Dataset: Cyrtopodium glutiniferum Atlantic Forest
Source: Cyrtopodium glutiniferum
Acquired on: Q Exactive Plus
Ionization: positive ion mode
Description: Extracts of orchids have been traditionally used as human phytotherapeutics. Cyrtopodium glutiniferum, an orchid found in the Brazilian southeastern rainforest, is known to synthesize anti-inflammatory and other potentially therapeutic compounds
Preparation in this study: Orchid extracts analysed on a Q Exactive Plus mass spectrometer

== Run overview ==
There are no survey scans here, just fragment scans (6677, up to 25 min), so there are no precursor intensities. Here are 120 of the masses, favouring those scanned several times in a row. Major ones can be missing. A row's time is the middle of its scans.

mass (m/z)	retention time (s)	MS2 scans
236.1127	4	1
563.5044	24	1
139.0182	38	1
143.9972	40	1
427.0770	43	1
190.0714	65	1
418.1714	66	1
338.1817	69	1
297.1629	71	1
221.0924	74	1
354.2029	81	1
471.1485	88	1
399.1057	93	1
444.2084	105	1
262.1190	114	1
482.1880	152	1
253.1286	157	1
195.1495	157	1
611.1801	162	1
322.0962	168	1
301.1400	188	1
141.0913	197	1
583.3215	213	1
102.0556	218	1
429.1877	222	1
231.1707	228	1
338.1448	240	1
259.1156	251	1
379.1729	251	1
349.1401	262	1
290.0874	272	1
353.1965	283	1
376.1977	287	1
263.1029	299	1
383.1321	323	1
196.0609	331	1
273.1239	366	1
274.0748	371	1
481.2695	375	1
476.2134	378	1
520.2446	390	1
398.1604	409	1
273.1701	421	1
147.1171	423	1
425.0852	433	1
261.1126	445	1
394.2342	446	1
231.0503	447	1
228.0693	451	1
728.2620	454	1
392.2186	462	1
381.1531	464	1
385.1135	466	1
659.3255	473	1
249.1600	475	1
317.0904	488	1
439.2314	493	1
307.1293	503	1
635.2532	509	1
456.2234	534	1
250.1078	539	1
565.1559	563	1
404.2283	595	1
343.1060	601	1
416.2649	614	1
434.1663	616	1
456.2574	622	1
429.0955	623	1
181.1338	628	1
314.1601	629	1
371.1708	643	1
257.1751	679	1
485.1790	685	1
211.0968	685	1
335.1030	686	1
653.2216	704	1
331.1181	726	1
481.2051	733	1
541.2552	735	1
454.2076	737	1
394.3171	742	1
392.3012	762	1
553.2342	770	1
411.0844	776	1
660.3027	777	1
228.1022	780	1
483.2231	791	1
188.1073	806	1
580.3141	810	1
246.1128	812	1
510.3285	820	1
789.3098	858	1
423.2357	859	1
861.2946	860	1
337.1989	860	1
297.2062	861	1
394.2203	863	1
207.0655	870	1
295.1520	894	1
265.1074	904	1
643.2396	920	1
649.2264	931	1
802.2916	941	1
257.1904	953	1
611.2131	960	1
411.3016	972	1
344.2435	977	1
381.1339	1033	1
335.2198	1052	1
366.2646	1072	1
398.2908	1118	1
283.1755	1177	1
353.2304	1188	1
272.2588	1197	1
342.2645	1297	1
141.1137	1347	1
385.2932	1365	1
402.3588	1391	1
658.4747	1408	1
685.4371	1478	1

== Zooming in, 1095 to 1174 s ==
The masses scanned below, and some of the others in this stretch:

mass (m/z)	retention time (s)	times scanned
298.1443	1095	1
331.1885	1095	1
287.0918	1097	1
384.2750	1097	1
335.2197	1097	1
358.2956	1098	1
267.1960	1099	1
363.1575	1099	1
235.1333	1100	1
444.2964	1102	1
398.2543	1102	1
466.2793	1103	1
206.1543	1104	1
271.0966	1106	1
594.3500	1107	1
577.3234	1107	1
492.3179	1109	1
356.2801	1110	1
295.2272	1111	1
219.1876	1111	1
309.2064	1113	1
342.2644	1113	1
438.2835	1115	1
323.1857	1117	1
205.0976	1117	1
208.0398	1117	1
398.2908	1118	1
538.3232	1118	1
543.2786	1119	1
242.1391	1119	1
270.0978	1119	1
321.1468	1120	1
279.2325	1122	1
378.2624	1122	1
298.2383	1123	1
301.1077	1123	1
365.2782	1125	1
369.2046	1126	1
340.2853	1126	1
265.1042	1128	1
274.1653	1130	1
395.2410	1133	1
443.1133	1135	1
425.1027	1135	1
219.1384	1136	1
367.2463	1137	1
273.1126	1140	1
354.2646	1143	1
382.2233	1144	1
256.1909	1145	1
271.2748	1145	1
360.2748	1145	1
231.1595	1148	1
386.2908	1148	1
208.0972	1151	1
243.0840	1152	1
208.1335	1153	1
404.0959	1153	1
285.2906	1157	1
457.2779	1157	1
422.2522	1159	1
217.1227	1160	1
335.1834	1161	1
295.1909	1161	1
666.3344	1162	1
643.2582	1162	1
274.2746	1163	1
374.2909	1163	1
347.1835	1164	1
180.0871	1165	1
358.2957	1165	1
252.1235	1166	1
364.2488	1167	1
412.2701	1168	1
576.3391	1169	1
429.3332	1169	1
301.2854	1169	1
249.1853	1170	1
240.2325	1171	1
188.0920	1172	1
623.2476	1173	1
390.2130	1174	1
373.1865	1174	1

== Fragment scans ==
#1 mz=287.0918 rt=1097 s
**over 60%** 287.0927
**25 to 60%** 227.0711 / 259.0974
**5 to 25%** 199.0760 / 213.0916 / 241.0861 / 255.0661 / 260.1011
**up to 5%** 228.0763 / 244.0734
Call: Composition C16H15O5+; not identified further. (p = 1.00).
Annotated peaks:
- m/z 287.0927 C16H15O5+ precursor
- m/z 259.0974 C15H15O4+
- m/z 255.0661 C15H11O4+
- m/z 244.0734 C14H12O4+•
- m/z 227.0711 C14H11O3+
- m/z 213.0916 C14H13O2+
- m/z 199.0760 C13H11O2+

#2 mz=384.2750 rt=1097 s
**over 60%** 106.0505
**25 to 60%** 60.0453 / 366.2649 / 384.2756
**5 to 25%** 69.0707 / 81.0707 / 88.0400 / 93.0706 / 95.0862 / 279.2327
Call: Likely formula C21H37NO5 ([M+H]+, ion C21H38NO5+). (p = 0.93).
Annotated peaks:
- m/z 384.2756 C21H38NO5+ precursor
- m/z 366.2649 C21H36NO4+
- m/z 279.2327 C18H31O2+
- m/z 106.0505 C3H8NO3+
- m/z 95.0862 C7H11+
- m/z 93.0706 C7H9+
- m/z 88.0400 C3H6NO2+
- m/z 81.0707 C6H9+
- m/z 69.0707 C5H9+
- m/z 60.0453 C2H6NO+

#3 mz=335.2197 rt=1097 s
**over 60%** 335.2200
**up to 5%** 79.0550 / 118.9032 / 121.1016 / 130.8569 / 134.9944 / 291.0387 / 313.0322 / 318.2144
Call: Composition C18H32NaO4+; not identified further. Another ion of the same compound would help confirm this.

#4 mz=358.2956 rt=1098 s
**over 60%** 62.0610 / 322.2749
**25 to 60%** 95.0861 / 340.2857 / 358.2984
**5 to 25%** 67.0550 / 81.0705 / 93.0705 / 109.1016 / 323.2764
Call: Composition C20H40NO4+; not identified further. (p = 1.00).
Annotated peaks:
- m/z 358.2984 C20H40NO4+ precursor
- m/z 340.2857 C20H38NO3+
- m/z 322.2749 C20H36NO2+
- m/z 109.1016 C8H13+
- m/z 95.0861 C7H11+
- m/z 93.0705 C7H9+
- m/z 81.0705 C6H9+
- m/z 67.0550 C5H7+
- m/z 62.0610 C2H8NO+

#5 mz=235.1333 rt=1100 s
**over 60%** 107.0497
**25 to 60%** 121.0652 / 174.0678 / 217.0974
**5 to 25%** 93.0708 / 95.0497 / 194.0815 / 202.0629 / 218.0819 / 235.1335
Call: Composition C14H19O3+; not identified further. (p = 1.00).
Annotated peaks:
- m/z 235.1335 C14H19O3+ precursor
- m/z 174.0678 C11H10O2+•
- m/z 121.0652 C8H9O+
- m/z 107.0497 C7H7O+
- m/z 95.0497 C6H7O+
- m/z 93.0708 C7H9+

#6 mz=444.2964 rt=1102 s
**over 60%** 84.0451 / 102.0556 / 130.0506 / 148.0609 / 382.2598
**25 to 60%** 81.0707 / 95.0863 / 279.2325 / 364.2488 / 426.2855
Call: Likely formula C23H41NO7 ([M+H]+, ion C23H42NO7+). (p = 0.97).
Possible structures for C23H41NO7 [M+H]+ (probability):
- 10% 2-(17-carboxyheptadecanoylamino)pentanedioic acid, O=C(O)CCCCCCCCCCCCCCCCC(=O)NC(CCC(=O)O)C(=O)O
- 90% not listed
Annotated peaks:
- m/z 382.2598 C21H36NO5+
- m/z 279.2325 C18H31O2+
- m/z 148.0609 C5H10NO4+
- m/z 130.0506 C5H8NO3+
- m/z 102.0556 C4H8NO2+
- m/z 95.0863 C7H11+
- m/z 84.0451 C4H6NO+
- m/z 81.0707 C6H9+

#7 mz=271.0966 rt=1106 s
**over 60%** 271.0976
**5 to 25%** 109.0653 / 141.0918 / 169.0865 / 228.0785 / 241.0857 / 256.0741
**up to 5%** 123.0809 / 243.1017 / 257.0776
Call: Likely formula C16H14O4 ([M+H]+, ion C16H15O4+).

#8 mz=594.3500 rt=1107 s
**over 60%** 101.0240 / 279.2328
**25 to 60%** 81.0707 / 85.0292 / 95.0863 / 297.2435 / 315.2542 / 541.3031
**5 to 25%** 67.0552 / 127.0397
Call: Likely formula C28H48O12 ([M+NH4]+, ion C28H52NO12+). (p = 0.99).
Annotated peaks:
- m/z 541.3031 C28H45O10+
- m/z 315.2542 C18H35O4+
- m/z 297.2435 C18H33O3+
- m/z 279.2328 C18H31O2+
- m/z 127.0397 C6H7O3+
- m/z 101.0240 C4H5O3+
- m/z 95.0863 C7H11+
- m/z 85.0292 C4H5O2+
- m/z 81.0707 C6H9+
- m/z 67.0552 C5H7+

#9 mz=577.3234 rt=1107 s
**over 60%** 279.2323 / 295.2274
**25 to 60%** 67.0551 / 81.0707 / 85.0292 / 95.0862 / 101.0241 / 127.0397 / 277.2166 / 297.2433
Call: Appears at about the same time as scan 8, and together they fit one molecule, C28H48O12, as [M+NH4]+ there and [M+H]+ here. So this ion is probably C28H49O12+.
Annotated peaks:
- m/z 297.2433 C18H33O3+
- m/z 295.2274 C18H31O3+
- m/z 127.0397 C6H7O3+
- m/z 101.0241 C4H5O3+
- m/z 95.0862 C7H11+
- m/z 85.0292 C4H5O2+
- m/z 81.0707 C6H9+
- m/z 67.0551 C5H7+

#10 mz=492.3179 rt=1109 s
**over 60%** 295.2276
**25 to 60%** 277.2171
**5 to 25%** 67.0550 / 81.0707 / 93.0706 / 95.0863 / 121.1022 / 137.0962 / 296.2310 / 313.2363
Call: Likely formula C24H42O9 ([M+NH4]+, ion C24H46NO9+). (p = 0.94).
Annotated peaks:
- m/z 295.2276 C18H31O3+
- m/z 137.0962 C9H13O+
- m/z 121.1022 C9H13+
- m/z 95.0863 C7H11+
- m/z 93.0706 C7H9+
- m/z 81.0707 C6H9+
- m/z 67.0550 C5H7+

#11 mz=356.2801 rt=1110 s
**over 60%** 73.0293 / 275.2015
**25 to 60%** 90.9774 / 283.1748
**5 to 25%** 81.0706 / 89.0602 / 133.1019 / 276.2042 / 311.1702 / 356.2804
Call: Composition C20H38NO4+; not identified further. (p = 0.99).
Annotated peaks:
- m/z 356.2804 C20H38NO4+ precursor
- m/z 275.2015 C18H27O2+
- m/z 133.1019 C10H13+
- m/z 81.0706 C6H9+
- m/z 73.0293 C3H5O2+

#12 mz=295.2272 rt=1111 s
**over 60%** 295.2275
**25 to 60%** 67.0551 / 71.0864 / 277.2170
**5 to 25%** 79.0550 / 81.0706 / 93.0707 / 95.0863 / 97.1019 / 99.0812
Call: Composition C18H31O3+; not identified further. May be an in-source fragment. (p = 1.00).
Annotated peaks:
- m/z 295.2275 C18H31O3+ precursor
- m/z 277.2170 C18H29O2+
- m/z 99.0812 C6H11O+
- m/z 97.1019 C7H13+
- m/z 95.0863 C7H11+
- m/z 93.0707 C7H9+
- m/z 81.0706 C6H9+
- m/z 79.0550 C6H7+
- m/z 71.0864 C5H11+
- m/z 67.0551 C5H7+

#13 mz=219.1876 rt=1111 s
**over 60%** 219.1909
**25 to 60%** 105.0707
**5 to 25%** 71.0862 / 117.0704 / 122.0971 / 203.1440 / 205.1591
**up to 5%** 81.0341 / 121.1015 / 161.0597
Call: By mass alone: 122.0971 C8H12N+, 121.1015 C9H13+, 117.0704 C9H9+, 105.0707 C8H9+, 71.0862 C5H11+.

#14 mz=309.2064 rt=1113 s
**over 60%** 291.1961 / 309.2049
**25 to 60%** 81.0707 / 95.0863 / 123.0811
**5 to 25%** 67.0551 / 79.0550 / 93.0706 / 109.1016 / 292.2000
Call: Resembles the [M+H-H2O]+ spectrum of FA 18:3;O2 (m/z 293.2111); the precursor differs by +O. That gives C18H29O4+. Most simply an extra oxygen (hydroxylated or oxidized form), position undetermined. The scaffold is a hypothesis.
Annotated peaks:
- m/z 309.2049 C18H29O4+ precursor
- m/z 291.1961 C18H27O3+
- m/z 123.0811 C8H11O+
- m/z 109.1016 C8H13+
- m/z 95.0863 C7H11+
- m/z 93.0706 C7H9+
- m/z 81.0707 C6H9+
- m/z 79.0550 C6H7+
- m/z 67.0551 C5H7+

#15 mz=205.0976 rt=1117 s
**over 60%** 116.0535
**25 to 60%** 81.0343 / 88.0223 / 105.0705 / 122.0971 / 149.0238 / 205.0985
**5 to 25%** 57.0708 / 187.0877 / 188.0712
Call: Best ion formula, uncertain: C11H13N2O2+. (p = 0.86).
Annotated peaks:
- m/z 205.0985 C11H13N2O2+ precursor
- m/z 188.0712 C11H10NO2+
- m/z 187.0877 C11H11N2O+
- m/z 122.0971 C8H12N+
- m/z 105.0705 C8H9+
- m/z 81.0343 C5H5O+
- m/z 57.0708 C4H9+

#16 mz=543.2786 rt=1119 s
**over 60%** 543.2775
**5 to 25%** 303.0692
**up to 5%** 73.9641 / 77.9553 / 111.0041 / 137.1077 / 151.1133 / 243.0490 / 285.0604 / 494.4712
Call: Composition C25H44NaO11+; not identified further. Another ion of the same compound would help confirm this.

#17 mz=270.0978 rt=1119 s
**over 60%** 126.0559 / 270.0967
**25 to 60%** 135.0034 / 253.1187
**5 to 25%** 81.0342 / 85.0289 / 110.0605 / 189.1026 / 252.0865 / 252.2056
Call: By mass alone: 126.0559 C6H8NO2+, 110.0605 C6H8NO+, 85.0289 C4H5O2+, 81.0342 C5H5O+.

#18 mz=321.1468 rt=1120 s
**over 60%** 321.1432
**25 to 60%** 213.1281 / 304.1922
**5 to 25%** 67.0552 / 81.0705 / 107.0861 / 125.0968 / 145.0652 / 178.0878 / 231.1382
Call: By mass alone: 145.0652 C10H9O+, 125.0968 C8H13O+, 107.0861 C8H11+, 81.0705 C6H9+.

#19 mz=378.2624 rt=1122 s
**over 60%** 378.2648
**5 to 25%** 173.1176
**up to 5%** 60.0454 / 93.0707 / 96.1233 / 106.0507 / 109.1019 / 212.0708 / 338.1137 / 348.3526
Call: By mass alone: 109.1019 C8H13+, 106.0507 C3H8NO3+, 93.0707 C7H9+.

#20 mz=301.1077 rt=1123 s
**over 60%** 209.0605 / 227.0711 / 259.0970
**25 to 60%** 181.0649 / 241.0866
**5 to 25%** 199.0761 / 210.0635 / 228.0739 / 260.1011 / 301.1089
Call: Likely formula C17H16O5 ([M+H]+, ion C17H17O5+). (p = 0.89).
Annotated peaks:
- m/z 301.1089 C17H17O5+ precursor
- m/z 259.0970 C15H15O4+
- m/z 241.0866 C15H13O3+
- m/z 227.0711 C14H11O3+
- m/z 209.0605 C14H9O2+
- m/z 199.0761 C13H11O2+
- m/z 181.0649 C13H9O+

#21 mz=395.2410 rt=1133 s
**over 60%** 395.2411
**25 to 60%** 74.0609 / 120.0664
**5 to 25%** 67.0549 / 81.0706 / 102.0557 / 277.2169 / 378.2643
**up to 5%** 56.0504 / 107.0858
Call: By mass alone: 120.0664 C4H10NO3+, 107.0858 C8H11+, 102.0557 C4H8NO2+, 81.0706 C6H9+, 74.0609 C3H8NO+, 67.0549 C5H7+.

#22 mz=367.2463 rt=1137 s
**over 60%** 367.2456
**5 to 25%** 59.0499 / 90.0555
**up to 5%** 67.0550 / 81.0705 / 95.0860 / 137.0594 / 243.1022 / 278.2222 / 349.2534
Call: By mass alone: 95.0860 C7H11+, 90.0555 C3H8NO2+, 81.0705 C6H9+, 67.0550 C5H7+, 59.0499 C3H7O+.

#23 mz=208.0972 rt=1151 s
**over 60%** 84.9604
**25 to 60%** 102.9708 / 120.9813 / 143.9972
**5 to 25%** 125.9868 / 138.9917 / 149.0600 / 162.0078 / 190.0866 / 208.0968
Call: Best ion formula, uncertain: C11H14NO3+. The call may need more than this one scan. Much of the strong signal is not assigned to this ion.

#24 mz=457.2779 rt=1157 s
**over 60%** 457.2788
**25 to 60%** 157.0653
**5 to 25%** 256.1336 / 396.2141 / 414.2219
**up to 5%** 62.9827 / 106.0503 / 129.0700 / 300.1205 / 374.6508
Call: By mass alone: 157.0653 C11H9O+, 106.0503 C3H8NO3+.

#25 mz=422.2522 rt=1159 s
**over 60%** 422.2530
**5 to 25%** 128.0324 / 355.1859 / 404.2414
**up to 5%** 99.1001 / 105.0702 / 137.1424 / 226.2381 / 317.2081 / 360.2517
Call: Likely formula C21H37NO6 ([M+Na]+, ion C21H37NNaO6+).

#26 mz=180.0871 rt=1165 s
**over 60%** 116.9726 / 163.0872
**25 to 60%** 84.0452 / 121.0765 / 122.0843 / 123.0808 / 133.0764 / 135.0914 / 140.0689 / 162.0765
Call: Likely formula C6H13NO5 ([M+H]+, ion C6H14NO5+). Much of the strong signal is not assigned to this ion.

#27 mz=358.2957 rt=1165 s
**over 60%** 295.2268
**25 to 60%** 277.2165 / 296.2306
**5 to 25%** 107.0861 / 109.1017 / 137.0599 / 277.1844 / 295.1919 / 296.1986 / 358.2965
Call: Best ion formula, uncertain: C20H40NO4+. The call may need more than this one scan.

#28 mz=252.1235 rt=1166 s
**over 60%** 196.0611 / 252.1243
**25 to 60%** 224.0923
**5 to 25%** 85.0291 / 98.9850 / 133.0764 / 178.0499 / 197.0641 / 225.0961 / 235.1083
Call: Tentatively CCOC(=O)c1cc(C(=O)OCC)c(C)nc1C (C13H17NO4, [M+H]+). (p = 0.68).
Possible structures for C13H17NO4 [M+H]+ (probability):
- 68% CCOC(=O)c1cc(C(=O)OCC)c(C)nc1C
- 32% not listed
Annotated peaks:
- m/z 252.1243 C13H18NO4+ precursor
- m/z 224.0923 C11H14NO4+
- m/z 196.0611 C9H10NO4+
- m/z 178.0499 C9H8NO3+
- m/z 85.0291 C4H5O2+

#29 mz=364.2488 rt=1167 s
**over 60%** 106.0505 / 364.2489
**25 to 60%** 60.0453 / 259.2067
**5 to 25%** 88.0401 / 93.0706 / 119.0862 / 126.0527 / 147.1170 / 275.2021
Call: Likely formula C21H33NO4 ([M+H]+, ion C21H34NO4+). (p = 0.77). Class: Carboxylic acids and derivatives.
Annotated peaks:
- m/z 364.2489 C21H34NO4+ precursor
- m/z 275.2021 C18H27O2+
- m/z 259.2067 C18H27O+
- m/z 147.1170 C11H15+
- m/z 119.0862 C9H11+
- m/z 106.0505 C3H8NO3+
- m/z 93.0706 C7H9+
- m/z 88.0401 C3H6NO2+
- m/z 60.0453 C2H6NO+

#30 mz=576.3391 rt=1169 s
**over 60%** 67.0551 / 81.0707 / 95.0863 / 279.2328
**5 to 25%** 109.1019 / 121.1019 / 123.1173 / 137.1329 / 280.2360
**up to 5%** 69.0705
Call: Best ion formula, uncertain: C28H50NO11+. Another ion of the same compound would help confirm this. (p = 0.53).
Annotated peaks:
- m/z 279.2328 C18H31O2+
- m/z 137.1329 C10H17+
- m/z 123.1173 C9H15+
- m/z 121.1019 C9H13+
- m/z 109.1019 C8H13+
- m/z 95.0863 C7H11+
- m/z 81.0707 C6H9+
- m/z 69.0705 C5H9+
- m/z 67.0551 C5H7+

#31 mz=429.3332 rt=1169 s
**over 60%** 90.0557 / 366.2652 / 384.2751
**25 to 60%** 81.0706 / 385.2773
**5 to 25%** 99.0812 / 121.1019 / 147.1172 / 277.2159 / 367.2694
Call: Best ion formula, uncertain: C23H45N2O5+. (p = 0.53).
Annotated peaks:
- m/z 366.2652 C21H36NO4+
- m/z 147.1172 C11H15+
- m/z 121.1019 C9H13+
- m/z 99.0812 C6H11O+
- m/z 90.0557 C3H8NO2+
- m/z 81.0706 C6H9+

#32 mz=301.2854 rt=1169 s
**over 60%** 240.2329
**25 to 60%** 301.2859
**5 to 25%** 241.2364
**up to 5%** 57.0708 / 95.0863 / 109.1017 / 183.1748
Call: Likely lauramidopropyl dimethylamine oxide, CCCCCCCCCCCC(=O)NCCC[N+](C)(C)[O-] or a close isomer (C17H36N2O2, [M+H]+). (p = 0.76).
Annotated peaks:
- m/z 301.2859 C17H37N2O2+ precursor
- m/z 240.2329 C15H30NO+
- m/z 183.1748 C12H23O+
- m/z 57.0708 C4H9+

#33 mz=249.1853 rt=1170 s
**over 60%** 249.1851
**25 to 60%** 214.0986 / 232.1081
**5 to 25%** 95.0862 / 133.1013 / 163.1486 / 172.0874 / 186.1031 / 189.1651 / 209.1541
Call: Composition C16H25O2+; not identified further. (p = 0.99).
Annotated peaks:
- m/z 249.1851 C16H25O2+ precursor
- m/z 209.1541 C13H21O2+
- m/z 189.1651 C14H21+
- m/z 163.1486 C12H19+
- m/z 133.1013 C10H13+
- m/z 95.0862 C7H11+

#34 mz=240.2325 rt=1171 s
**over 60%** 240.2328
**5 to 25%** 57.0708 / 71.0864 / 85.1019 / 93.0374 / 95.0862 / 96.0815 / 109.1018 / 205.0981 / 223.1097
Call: Best ion formula, uncertain: C15H30NO+. (p = 0.81).
Annotated peaks:
- m/z 240.2328 C15H30NO+ precursor
- m/z 109.1018 C8H13+
- m/z 96.0815 C6H10N+
- m/z 95.0862 C7H11+
- m/z 85.1019 C6H13+
- m/z 71.0864 C5H11+
- m/z 57.0708 C4H9+

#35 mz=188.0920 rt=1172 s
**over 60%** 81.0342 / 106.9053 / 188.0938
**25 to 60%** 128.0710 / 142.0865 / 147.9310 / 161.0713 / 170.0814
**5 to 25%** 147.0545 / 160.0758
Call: Composition C8H14NO4+; not identified further. (p = 0.98).
Annotated peaks:
- m/z 188.0938 C8H14NO4+ precursor
- m/z 170.0814 C8H12NO3+
- m/z 142.0865 C7H12NO2+
- m/z 128.0710 C6H10NO2+
- m/z 81.0342 C5H5O+

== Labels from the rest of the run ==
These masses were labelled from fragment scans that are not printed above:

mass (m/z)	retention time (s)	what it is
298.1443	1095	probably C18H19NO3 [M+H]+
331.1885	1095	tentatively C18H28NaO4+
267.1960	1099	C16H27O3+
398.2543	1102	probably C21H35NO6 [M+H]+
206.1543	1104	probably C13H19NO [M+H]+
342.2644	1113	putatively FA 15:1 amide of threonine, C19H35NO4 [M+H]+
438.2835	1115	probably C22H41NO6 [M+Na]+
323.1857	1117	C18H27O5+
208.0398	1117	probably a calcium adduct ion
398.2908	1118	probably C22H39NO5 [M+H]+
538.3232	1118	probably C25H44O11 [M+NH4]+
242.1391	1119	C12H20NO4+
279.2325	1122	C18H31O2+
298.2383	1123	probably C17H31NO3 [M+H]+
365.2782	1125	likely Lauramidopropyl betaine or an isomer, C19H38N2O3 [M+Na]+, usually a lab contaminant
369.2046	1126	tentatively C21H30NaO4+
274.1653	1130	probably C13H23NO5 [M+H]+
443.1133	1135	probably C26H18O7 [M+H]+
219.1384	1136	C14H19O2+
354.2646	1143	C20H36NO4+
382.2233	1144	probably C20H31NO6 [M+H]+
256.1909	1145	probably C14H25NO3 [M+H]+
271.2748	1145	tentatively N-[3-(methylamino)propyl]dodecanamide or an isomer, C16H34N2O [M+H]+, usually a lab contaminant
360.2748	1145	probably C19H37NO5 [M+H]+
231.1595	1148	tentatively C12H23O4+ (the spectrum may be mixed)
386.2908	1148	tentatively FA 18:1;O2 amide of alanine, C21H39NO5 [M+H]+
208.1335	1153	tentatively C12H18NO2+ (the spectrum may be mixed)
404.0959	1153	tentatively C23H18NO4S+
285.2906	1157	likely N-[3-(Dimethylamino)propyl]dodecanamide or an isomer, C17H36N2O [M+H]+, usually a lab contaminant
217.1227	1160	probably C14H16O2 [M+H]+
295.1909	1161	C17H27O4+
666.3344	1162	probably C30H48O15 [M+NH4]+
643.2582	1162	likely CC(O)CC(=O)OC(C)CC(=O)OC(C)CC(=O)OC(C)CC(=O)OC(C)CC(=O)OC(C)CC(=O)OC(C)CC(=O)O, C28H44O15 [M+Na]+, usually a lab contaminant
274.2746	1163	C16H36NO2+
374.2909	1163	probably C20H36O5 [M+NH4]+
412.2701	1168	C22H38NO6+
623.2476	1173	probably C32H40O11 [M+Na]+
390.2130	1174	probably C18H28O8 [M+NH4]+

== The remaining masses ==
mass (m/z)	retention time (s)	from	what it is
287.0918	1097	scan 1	C16H15O5+
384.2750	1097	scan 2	probably C21H37NO5 [M+H]+
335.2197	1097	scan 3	probably C18H32NaO4+
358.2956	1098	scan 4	C20H40NO4+
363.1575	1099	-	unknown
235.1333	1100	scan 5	C14H19O3+
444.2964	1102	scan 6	probably C23H41NO7 [M+H]+
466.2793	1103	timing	probably [M+Na]+ of the molecule that gives 444.2964 (C23H41NO7)
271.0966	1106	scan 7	probably C16H14O4 [M+H]+
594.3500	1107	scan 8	probably C28H48O12 [M+NH4]+
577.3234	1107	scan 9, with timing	probably [M+H]+ of the molecule that gives 594.3500 (C28H48O12)
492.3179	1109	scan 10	probably C24H42O9 [M+NH4]+
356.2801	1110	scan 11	C20H38NO4+
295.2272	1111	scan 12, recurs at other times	C18H31O3+ (perhaps background, or a peak's tail)
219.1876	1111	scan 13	unknown
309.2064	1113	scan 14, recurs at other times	C18H29O4+ (perhaps background, or a peak's tail)
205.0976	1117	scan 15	tentatively C11H13N2O2+
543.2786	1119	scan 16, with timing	probably [M+Na]+ of the molecule that gives 538.3232 (C25H44O11)
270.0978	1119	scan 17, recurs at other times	unknown (perhaps background, or a peak's tail)
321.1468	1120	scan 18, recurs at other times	unknown (perhaps background, or a peak's tail)
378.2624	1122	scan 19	unknown
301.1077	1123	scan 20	probably C17H16O5 [M+H]+
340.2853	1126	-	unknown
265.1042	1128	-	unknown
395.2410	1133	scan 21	unknown
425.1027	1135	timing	probably [M+H-H2O]+ of the molecule that gives 443.1133 (C26H18O7)
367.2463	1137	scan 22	unknown
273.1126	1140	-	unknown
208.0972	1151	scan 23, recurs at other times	tentatively C11H14NO3+ (the spectrum may be mixed) (perhaps background, or a peak's tail)
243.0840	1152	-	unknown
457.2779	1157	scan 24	unknown
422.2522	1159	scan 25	probably C21H37NO6 [M+Na]+
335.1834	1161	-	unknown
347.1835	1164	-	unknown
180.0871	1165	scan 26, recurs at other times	probably C6H13NO5 [M+H]+ (the spectrum may be mixed) (perhaps background, or a peak's tail)
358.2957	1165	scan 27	tentatively C20H40NO4+
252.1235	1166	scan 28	tentatively CCOC(=O)c1cc(C(=O)OCC)c(C)nc1C, C13H17NO4 [M+H]+
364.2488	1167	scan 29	probably C21H33NO4 [M+H]+
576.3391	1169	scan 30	tentatively C28H50NO11+
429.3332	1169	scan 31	tentatively C23H45N2O5+
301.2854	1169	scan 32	likely lauramidopropyl dimethylamine oxide or an isomer, C17H36N2O2 [M+H]+, usually a lab contaminant
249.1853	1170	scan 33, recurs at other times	C16H25O2+ (perhaps background, or a peak's tail)
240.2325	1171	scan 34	tentatively C15H30NO+
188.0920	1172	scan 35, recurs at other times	C8H14NO4+ (perhaps background, or a peak's tail)
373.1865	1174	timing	probably [M+H]+ of the molecule that gives 390.2130 (C18H28O8)

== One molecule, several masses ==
- At 1102 s, 2 masses probably come from one molecule, C23H41NO7: 444.2964 [M+H]+ and 466.2793 [M+Na]+.
- At 1107 s, 2 masses probably come from one molecule, C28H48O12: 594.3500 [M+NH4]+ and 577.3234 [M+H]+.
- At 1118 s, 2 masses probably come from one molecule, C25H44O11: 538.3232 [M+NH4]+ and 543.2786 [M+Na]+.
- At 1135 s, 2 masses probably come from one molecule, C26H18O7: 443.1133 [M+H]+ and 425.1027 [M+H-H2O]+.
- At 1174 s, 2 masses probably come from one molecule, C18H28O8: 390.2130 [M+NH4]+ and 373.1865 [M+H]+.